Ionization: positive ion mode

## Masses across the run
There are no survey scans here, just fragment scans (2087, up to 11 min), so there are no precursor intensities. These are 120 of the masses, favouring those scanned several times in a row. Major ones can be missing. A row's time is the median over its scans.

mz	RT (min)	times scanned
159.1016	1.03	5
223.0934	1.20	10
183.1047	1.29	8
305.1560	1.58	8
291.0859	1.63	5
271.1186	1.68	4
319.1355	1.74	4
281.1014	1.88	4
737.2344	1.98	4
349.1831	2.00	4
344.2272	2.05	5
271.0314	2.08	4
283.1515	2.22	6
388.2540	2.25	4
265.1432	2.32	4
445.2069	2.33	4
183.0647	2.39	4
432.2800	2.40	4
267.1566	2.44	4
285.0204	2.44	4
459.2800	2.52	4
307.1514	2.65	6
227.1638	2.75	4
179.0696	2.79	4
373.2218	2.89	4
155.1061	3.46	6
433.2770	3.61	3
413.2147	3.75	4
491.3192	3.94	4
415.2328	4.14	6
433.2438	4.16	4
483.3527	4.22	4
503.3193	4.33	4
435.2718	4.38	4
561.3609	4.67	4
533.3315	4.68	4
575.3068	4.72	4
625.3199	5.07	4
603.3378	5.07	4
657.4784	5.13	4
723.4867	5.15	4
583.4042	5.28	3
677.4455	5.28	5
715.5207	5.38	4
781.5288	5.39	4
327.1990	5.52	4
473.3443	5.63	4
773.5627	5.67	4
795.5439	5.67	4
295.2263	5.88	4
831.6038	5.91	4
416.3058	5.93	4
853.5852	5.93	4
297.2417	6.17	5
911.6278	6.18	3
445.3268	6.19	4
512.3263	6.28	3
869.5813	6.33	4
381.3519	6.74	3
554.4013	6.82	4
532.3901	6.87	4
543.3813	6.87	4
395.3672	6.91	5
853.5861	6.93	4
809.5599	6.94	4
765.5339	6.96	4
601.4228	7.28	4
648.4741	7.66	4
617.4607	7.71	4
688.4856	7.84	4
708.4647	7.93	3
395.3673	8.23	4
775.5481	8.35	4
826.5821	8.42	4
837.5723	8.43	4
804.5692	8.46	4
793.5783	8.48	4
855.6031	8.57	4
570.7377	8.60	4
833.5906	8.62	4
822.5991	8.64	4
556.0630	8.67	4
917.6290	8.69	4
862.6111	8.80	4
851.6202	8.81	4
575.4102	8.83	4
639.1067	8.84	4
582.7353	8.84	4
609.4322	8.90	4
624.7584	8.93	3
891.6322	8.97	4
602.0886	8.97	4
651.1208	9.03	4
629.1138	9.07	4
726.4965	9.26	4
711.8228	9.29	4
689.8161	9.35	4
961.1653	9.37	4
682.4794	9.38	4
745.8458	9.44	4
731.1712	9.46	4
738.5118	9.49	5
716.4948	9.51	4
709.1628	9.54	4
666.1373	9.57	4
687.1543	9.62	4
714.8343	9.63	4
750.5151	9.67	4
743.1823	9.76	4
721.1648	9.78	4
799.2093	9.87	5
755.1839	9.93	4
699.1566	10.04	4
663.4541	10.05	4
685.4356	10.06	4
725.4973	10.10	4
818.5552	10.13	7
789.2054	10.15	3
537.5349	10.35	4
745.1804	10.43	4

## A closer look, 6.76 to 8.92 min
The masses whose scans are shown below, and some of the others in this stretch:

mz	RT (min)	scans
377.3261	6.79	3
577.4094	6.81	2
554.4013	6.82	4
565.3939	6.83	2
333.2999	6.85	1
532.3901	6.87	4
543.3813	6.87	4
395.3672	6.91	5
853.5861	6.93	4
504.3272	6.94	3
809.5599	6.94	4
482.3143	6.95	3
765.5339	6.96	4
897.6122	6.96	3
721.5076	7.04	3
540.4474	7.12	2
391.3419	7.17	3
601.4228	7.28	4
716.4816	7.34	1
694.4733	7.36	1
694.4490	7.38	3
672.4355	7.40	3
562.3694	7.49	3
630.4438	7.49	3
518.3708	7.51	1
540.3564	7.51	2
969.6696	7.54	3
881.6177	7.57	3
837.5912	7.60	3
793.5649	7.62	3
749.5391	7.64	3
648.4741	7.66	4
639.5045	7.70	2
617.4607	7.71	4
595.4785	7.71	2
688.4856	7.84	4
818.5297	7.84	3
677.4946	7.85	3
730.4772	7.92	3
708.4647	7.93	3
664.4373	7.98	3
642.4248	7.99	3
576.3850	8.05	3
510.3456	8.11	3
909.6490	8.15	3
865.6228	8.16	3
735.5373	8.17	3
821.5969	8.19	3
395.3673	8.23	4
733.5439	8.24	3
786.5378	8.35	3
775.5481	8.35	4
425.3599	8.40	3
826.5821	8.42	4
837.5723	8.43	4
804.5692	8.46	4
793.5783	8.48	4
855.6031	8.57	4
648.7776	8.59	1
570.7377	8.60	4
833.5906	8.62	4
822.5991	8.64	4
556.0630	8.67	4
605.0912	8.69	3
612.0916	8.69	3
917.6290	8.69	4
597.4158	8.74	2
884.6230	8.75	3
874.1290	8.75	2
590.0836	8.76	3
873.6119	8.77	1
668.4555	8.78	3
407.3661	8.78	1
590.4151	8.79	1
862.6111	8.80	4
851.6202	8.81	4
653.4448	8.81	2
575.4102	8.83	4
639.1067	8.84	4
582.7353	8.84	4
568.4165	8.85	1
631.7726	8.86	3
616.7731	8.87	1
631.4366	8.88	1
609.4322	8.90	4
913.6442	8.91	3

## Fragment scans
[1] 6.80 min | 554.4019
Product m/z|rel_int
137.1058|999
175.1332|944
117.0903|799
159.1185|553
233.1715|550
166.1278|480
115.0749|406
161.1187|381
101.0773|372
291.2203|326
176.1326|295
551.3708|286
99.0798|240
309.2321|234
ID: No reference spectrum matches. Formula: undetermined. By mass alone: 115.0749 C6H11O2+.

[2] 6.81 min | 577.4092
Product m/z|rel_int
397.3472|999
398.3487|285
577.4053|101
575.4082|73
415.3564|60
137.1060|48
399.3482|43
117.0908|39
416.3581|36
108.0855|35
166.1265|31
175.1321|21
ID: Ion formula probably C34H57O7+. This scan alone may not settle the call.

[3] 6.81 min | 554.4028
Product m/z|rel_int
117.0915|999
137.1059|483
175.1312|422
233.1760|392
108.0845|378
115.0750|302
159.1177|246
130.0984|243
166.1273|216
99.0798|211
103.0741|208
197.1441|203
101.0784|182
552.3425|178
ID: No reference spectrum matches. Formula: undetermined. By mass alone: 115.0750 C6H11O2+.

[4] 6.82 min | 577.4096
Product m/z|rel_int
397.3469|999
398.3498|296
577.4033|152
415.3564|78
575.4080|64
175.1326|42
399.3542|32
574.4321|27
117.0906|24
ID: Ion formula probably C34H57O7+. This scan alone may not settle the call.
Peaks: m/z 577.4033 precursor; m/z 415.3564 C28H47O2+; m/z 397.3469 C28H45O+; m/z 175.1326 C9H19O3+
Ranked candidates for C34H56O7 [M+H]+: CC1CCC2(CC3CC4C5CCC6CC(OC7OC(CO)C(O)C(O)C7O)CCC6(C)C5CCC4(C)C3C2C)OC1 (0.10); CC(C)C(C)CCC(C)C1CCC2C3CC=C4CC(OC5OC(CO)C(O)C(O)C5O)CCC4(C)C3C(=O)CC12C (0.09); something else (0.81)

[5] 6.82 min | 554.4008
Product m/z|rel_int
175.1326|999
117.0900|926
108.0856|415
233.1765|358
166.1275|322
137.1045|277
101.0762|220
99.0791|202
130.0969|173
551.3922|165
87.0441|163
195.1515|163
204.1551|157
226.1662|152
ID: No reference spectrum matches. Formula: undetermined. By mass alone: 130.0969 C5H12N3O+, 87.0441 C4H7O2+.

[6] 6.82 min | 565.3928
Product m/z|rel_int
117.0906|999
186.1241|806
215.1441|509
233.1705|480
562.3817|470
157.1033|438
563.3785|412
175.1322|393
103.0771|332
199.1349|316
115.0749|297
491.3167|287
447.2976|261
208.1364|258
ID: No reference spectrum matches. Formula: undetermined. By mass alone: 117.0906 C6H13O2+, 115.0749 C6H11O2+.

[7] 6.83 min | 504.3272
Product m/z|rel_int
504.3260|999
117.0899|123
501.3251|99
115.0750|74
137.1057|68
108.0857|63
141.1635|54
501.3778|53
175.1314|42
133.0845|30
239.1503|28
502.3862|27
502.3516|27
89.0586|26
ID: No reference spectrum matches. Formula: undetermined. By mass alone: 141.1635 C10H21+, 115.0750 C6H11O2+.

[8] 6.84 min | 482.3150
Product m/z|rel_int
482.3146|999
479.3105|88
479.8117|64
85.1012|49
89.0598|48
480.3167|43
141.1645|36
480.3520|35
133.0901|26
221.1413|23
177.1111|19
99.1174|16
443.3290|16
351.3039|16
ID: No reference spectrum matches. Formula: undetermined. By mass alone: 89.0598 C4H9O2+, 85.1012 C6H13+.

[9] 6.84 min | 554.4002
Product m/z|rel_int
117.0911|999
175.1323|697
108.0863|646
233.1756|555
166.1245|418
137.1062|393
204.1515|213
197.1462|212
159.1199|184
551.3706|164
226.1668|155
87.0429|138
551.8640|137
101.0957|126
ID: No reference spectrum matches. Formula: undetermined. By mass alone: 137.1062 C8H13N2+, 117.0911 C6H13O2+, 101.0957 C6H13O+.

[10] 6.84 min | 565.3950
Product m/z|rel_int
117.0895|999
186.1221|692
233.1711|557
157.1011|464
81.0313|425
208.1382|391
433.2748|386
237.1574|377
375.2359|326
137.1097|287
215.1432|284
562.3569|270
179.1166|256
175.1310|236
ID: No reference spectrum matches. Formula: undetermined. By mass alone: 157.1011 C12H13+.

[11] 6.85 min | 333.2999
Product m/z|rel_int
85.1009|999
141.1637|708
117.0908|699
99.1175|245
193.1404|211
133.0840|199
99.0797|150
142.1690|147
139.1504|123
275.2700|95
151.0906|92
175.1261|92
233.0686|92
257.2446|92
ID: Ion formula probably C19H41O4+.
Peaks: m/z 141.1637 C10H21+; m/z 117.0908 C6H13O2+; m/z 99.0797 C6H11O+; m/z 85.1009 C6H13+
Ranked candidates for C19H40O4 [M+H]+: 2-[2-(2-tridecoxyethoxy)ethoxy]ethanol, CCCCCCCCCCCCCOCCOCCOCCO (0.21); CCCCCC(C)C(C)(C)OC(C)COC(C)COC(C)CO (0.05); 2-[2-[2-(2-propylheptoxy)propoxy]propoxy]propan-1-ol, CCCCCC(CCC)COC(C)COC(C)COC(C)CO (0.05); 2-[2-[2-(4-methylnonan-4-yloxy)propoxy]propoxy]propan-1-ol, CCCCCC(C)(CCC)OC(C)COC(C)COC(C)CO (0.04); CC(CO)OCC(C)OCC(C)OC(C)(C)C(C)CC(C)(C)C (0.03); something else (0.62)

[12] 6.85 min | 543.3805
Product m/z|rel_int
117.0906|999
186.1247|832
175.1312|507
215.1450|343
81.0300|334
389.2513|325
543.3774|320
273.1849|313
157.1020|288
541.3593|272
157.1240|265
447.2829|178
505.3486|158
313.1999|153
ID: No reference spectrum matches. Formula: undetermined. By mass alone: 117.0906 C6H13O2+.

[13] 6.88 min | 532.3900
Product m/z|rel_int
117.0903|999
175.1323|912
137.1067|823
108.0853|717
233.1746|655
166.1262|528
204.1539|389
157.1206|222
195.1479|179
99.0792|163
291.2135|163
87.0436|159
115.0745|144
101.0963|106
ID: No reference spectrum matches. Formula: undetermined. By mass alone: 137.1067 C8H13N2+, 101.0963 C6H13O+, 87.0436 C4H7O2+.

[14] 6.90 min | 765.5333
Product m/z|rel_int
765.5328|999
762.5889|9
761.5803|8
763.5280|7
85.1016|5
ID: Ion formula probably C38H78NaO13+. This ion alone may not settle the call.

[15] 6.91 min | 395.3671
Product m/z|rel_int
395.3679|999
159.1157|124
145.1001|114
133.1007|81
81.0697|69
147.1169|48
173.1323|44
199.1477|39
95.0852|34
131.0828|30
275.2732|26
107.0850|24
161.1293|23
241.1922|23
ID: Ion formula probably C29H47+. Class: Steroids and steroid derivatives.
Peaks: m/z 395.3679 precursor; m/z 275.2732 C20H35+; m/z 199.1477 C15H19+; m/z 173.1323 C13H17+; m/z 159.1157 C12H15+; m/z 147.1169 C11H15+; m/z 145.1001 C11H13+; m/z 133.1007 C10H13+; m/z 107.0850 C8H11+; m/z 95.0852 C7H11+; m/z 81.0697 C6H9+
Ranked candidates: Ikshusterol, CCC(CCC(C)C1CCC2C3C(O)C=C4CC(O)CCC4(C)C3CCC12C)C(C)C as [M+H-2H2O]+ (0.19); Stigmast-4-ene-3,6-diol, CCC(CCC(C)C1CCC2C3CC(O)C4=CC(O)CCC4(C)C3CCC12C)C(C)C as [M+H-2H2O]+ (0.04); CCC(CCC(C)C1CCC2C3C=CC4=CC=CCC4(C)C3CCC12C)C(C)C as [M+H]+ (0.04); something else (0.73)

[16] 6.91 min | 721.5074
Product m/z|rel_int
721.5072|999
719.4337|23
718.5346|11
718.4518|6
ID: Ion formula probably C36H74NaO12+. This ion alone may not settle the call.

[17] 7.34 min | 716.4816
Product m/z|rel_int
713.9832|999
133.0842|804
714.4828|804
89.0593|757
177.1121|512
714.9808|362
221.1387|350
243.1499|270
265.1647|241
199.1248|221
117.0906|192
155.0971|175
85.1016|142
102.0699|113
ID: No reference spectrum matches. Formula: undetermined. By mass alone: 117.0906 C6H13O2+, 89.0593 C4H9O2+, 85.1016 C6H13+.

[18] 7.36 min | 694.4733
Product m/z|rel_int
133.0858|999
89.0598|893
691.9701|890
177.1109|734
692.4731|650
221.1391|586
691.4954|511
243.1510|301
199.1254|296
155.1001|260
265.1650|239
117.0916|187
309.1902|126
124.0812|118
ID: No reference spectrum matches. Formula: undetermined. By mass alone: 133.0858 C6H13O3+, 89.0598 C4H9O2+.

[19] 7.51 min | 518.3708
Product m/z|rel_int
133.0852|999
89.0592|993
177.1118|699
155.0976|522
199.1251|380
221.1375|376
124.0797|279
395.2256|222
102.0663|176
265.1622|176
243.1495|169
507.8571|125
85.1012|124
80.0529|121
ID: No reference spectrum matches. Formula: undetermined. By mass alone: 89.0592 C4H9O2+, 85.1012 C6H13+.

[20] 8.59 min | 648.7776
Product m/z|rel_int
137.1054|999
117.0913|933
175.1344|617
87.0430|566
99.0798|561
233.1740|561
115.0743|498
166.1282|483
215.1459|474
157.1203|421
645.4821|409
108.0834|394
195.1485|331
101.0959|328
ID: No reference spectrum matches. Formula: undetermined. By mass alone: 117.0913 C6H13O2+, 101.0959 C6H13O+.

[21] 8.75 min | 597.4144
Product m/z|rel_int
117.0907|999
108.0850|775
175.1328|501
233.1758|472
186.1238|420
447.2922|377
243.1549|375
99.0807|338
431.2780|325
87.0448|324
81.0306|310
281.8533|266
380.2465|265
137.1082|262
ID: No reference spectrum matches. Formula: undetermined. By mass alone: 117.0907 C6H13O2+, 99.0807 C6H11O+.

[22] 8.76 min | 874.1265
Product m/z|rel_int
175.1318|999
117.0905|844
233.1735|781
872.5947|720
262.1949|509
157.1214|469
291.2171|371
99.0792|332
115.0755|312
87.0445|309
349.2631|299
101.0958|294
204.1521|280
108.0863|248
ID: Tentatively Acetoacetyl-CoA, CC(=O)CC(=O)SCCNC(=O)CCNC(=O)C(O)C(C)(C)COP(=O)(O)OP(=O)(O)OCC1OC(n2cnc3c(N)ncnc32)C(O)C1OP(=O)(O)O or a related isomer (C25H40N7O18P3S, [M+Na]+). This scan alone may not settle the call.
Peaks: m/z 204.1521 C9H22N3S+; m/z 175.1318 C9H19O3+; m/z 157.1214 C9H17O2+; m/z 117.0905 C6H13O2+; m/z 115.0755 C6H11O2+; m/z 101.0958 C6H13O+; m/z 87.0445 C4H7O2+
Ranked candidates for C25H40N7O18P3S [M+Na]+: Acetoacetyl-CoA, CC(=O)CC(=O)SCCNC(=O)CCNC(=O)C(O)C(C)(C)COP(=O)(O)OP(=O)(O)OCC1OC(n2cnc3c(N)ncnc32)C(O)C1OP(=O)(O)O (0.27); something else (0.73)

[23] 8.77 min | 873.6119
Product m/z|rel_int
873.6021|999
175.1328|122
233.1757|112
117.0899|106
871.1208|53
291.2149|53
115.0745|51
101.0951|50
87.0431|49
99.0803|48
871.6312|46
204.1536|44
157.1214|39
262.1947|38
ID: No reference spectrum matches. Formula: undetermined. By mass alone: 99.0803 C6H11O+, 87.0431 C4H7O2+.

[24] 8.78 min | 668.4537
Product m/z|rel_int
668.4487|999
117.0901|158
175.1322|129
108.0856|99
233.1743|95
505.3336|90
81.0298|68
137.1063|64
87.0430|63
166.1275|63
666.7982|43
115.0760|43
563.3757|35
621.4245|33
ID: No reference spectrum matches. Formula: undetermined. By mass alone: 137.1063 C8H13N2+.

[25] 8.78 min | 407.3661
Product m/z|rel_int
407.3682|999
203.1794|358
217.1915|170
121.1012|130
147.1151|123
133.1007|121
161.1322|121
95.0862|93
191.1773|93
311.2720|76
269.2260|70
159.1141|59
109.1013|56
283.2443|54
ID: The ion is C30H47+. This scan alone may not settle the call.
Peaks: m/z 407.3682 precursor; m/z 311.2720 C23H35+ loss of C7H12; m/z 269.2260 C20H29+; m/z 203.1794 C15H23+; m/z 161.1322 C12H17+; m/z 133.1007 C10H13+; m/z 121.1012 C9H13+; m/z 109.1013 C8H13+; m/z 95.0862 C7H11+

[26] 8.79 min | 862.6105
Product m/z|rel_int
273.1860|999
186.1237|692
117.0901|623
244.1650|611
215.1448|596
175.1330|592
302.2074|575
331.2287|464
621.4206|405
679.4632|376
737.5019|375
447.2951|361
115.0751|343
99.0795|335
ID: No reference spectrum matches. Formula: undetermined. By mass alone: 115.0751 C6H11O2+.

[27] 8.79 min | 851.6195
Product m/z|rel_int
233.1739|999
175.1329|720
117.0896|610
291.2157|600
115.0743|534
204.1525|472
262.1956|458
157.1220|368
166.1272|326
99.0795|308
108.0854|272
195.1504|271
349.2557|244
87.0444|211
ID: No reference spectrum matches. Formula: undetermined. By mass alone: 157.1220 C9H17O2+, 87.0444 C4H7O2+.

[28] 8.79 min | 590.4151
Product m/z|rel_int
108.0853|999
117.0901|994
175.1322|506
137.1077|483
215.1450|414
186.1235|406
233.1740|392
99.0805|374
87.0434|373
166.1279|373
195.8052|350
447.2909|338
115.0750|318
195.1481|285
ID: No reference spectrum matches. Formula: undetermined. By mass alone: 115.0750 C6H11O2+, 99.0805 C6H11O+, 87.0434 C4H7O2+.

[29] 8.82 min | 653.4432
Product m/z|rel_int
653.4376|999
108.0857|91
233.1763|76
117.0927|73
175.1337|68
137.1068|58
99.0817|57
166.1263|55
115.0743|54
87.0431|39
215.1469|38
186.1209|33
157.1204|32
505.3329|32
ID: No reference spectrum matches. Formula: undetermined. By mass alone: 137.1068 C8H13N2+, 87.0431 C4H7O2+.

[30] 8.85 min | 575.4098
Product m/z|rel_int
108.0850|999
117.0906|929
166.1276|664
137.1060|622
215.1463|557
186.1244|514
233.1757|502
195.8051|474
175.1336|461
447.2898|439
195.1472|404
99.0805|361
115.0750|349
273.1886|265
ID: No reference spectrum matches. Formula: undetermined. By mass alone: 117.0906 C6H13O2+, 115.0750 C6H11O2+, 99.0805 C6H11O+.

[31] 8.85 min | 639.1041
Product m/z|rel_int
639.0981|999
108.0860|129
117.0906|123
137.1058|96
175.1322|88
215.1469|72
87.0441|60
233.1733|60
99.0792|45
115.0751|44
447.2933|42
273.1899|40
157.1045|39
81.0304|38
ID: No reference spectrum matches. Formula: undetermined. By mass alone: 117.0906 C6H13O2+, 115.0751 C6H11O2+, 87.0441 C4H7O2+.

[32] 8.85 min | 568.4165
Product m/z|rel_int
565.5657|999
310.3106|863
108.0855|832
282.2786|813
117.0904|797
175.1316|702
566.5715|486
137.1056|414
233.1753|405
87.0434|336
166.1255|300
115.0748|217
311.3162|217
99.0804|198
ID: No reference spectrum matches. Formula: undetermined. By mass alone: 115.0748 C6H11O2+, 99.0804 C6H11O+, 87.0434 C4H7O2+.

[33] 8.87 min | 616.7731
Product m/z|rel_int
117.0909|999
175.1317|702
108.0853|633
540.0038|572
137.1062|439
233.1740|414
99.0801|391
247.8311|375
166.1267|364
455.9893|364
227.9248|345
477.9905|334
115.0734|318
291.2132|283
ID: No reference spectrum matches. Formula: undetermined. By mass alone: 137.1062 C8H13N2+, 117.0909 C6H13O2+, 99.0801 C6H11O+.

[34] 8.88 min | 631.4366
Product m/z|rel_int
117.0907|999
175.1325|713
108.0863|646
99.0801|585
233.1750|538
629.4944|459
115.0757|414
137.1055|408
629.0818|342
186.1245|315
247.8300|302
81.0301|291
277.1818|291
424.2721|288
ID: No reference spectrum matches. Formula: undetermined. By mass alone: 117.0907 C6H13O2+, 115.0757 C6H11O2+, 99.0801 C6H11O+.

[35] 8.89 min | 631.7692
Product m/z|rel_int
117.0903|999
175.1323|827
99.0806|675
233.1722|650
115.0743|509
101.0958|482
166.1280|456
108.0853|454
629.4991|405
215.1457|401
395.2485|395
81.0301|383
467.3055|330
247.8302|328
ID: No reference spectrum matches. Formula: undetermined. By mass alone: 101.0958 C6H13O+, 99.0806 C6H11O+.

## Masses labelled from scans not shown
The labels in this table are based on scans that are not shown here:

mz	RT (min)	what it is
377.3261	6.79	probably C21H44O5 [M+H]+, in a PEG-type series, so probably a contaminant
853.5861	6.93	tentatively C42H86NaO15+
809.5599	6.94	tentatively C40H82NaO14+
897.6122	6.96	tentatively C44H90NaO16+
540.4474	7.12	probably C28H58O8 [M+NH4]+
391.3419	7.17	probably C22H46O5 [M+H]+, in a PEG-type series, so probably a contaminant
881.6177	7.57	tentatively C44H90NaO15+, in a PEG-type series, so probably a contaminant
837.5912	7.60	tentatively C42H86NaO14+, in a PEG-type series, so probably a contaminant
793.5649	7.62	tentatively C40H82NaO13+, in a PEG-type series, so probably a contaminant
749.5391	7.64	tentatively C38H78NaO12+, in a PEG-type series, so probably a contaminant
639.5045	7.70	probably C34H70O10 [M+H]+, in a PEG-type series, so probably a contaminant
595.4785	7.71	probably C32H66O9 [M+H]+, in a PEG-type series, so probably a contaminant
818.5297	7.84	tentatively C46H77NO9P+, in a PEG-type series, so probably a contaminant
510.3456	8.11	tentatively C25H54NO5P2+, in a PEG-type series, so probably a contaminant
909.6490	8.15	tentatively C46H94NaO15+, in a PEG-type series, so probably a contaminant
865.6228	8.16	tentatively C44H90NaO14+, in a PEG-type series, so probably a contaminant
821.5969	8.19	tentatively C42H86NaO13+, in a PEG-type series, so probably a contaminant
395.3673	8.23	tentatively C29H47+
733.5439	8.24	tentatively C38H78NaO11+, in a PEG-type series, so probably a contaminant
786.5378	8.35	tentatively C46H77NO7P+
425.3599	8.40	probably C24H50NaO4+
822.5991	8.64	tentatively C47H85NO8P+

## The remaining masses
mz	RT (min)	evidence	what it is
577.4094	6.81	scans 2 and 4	tentatively C34H57O7+
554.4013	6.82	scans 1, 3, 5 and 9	unlabelled
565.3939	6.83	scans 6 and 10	unlabelled
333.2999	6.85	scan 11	tentatively C19H41O4+, in a PEG-type series, so probably a contaminant
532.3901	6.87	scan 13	unlabelled
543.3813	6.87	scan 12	unlabelled
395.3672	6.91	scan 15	tentatively C29H47+
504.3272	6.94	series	probably an ethoxylated polymer, one of a series with steps of C2H4O
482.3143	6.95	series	probably an ethoxylated polymer, one of a series with steps of C2H4O
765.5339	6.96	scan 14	tentatively C38H78NaO13+
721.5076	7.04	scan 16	tentatively C36H74NaO12+
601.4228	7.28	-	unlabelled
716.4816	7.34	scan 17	unlabelled
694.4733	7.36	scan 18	unlabelled
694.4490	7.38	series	probably an ethoxylated polymer, one of a series with steps of C2H4O
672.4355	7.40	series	probably an ethoxylated polymer, one of a series with steps of C2H4O
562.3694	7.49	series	probably an ethoxylated polymer, one of a series with steps of C2H4O
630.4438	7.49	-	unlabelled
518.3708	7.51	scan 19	unlabelled
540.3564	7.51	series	probably an ethoxylated polymer, one of a series with steps of C2H4O
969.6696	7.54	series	probably an ethoxylated polymer, one of a series with steps of C2H4O
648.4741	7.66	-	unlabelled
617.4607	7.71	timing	probably [M+Na]+ of the molecule that gives 595.4785 (C32H66O9), in a PEG-type series, so probably a contaminant
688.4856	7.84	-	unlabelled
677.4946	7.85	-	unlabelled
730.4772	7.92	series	probably an ethoxylated polymer, one of a series with steps of C2H4O
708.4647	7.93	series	probably an ethoxylated polymer, one of a series with steps of C2H4O
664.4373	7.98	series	probably an ethoxylated polymer, one of a series with steps of C2H4O
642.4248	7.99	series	probably an ethoxylated polymer, one of a series with steps of C2H4O
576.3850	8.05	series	probably an ethoxylated polymer, one of a series with steps of C2H4O
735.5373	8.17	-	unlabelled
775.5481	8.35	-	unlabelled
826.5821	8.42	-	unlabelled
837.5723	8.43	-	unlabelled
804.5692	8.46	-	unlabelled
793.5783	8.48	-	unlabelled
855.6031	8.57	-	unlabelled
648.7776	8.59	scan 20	unlabelled
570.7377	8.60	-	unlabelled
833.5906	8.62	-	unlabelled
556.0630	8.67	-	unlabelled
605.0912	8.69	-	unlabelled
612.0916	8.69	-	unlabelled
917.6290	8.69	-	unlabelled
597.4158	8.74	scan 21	unlabelled
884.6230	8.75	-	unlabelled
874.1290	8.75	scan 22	tentatively Acetoacetyl-CoA or an isomer, C25H40N7O18P3S [M+Na]+
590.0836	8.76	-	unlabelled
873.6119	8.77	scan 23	unlabelled
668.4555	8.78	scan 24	unlabelled
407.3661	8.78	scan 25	probably C30H47+
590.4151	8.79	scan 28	unlabelled
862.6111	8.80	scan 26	unlabelled
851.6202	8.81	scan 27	unlabelled
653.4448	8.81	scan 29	unlabelled
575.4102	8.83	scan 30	unlabelled
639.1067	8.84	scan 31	unlabelled
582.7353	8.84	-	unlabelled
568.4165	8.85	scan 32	unlabelled
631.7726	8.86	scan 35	unlabelled
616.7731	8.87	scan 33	unlabelled
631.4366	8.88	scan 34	unlabelled
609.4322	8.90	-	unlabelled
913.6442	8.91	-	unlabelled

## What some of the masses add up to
- At 7.71 min, 2 masses probably come from one molecule, C32H66O9, in a PEG-type series, so probably a contaminant: 595.4785 [M+H]+ and 617.4607 [M+Na]+.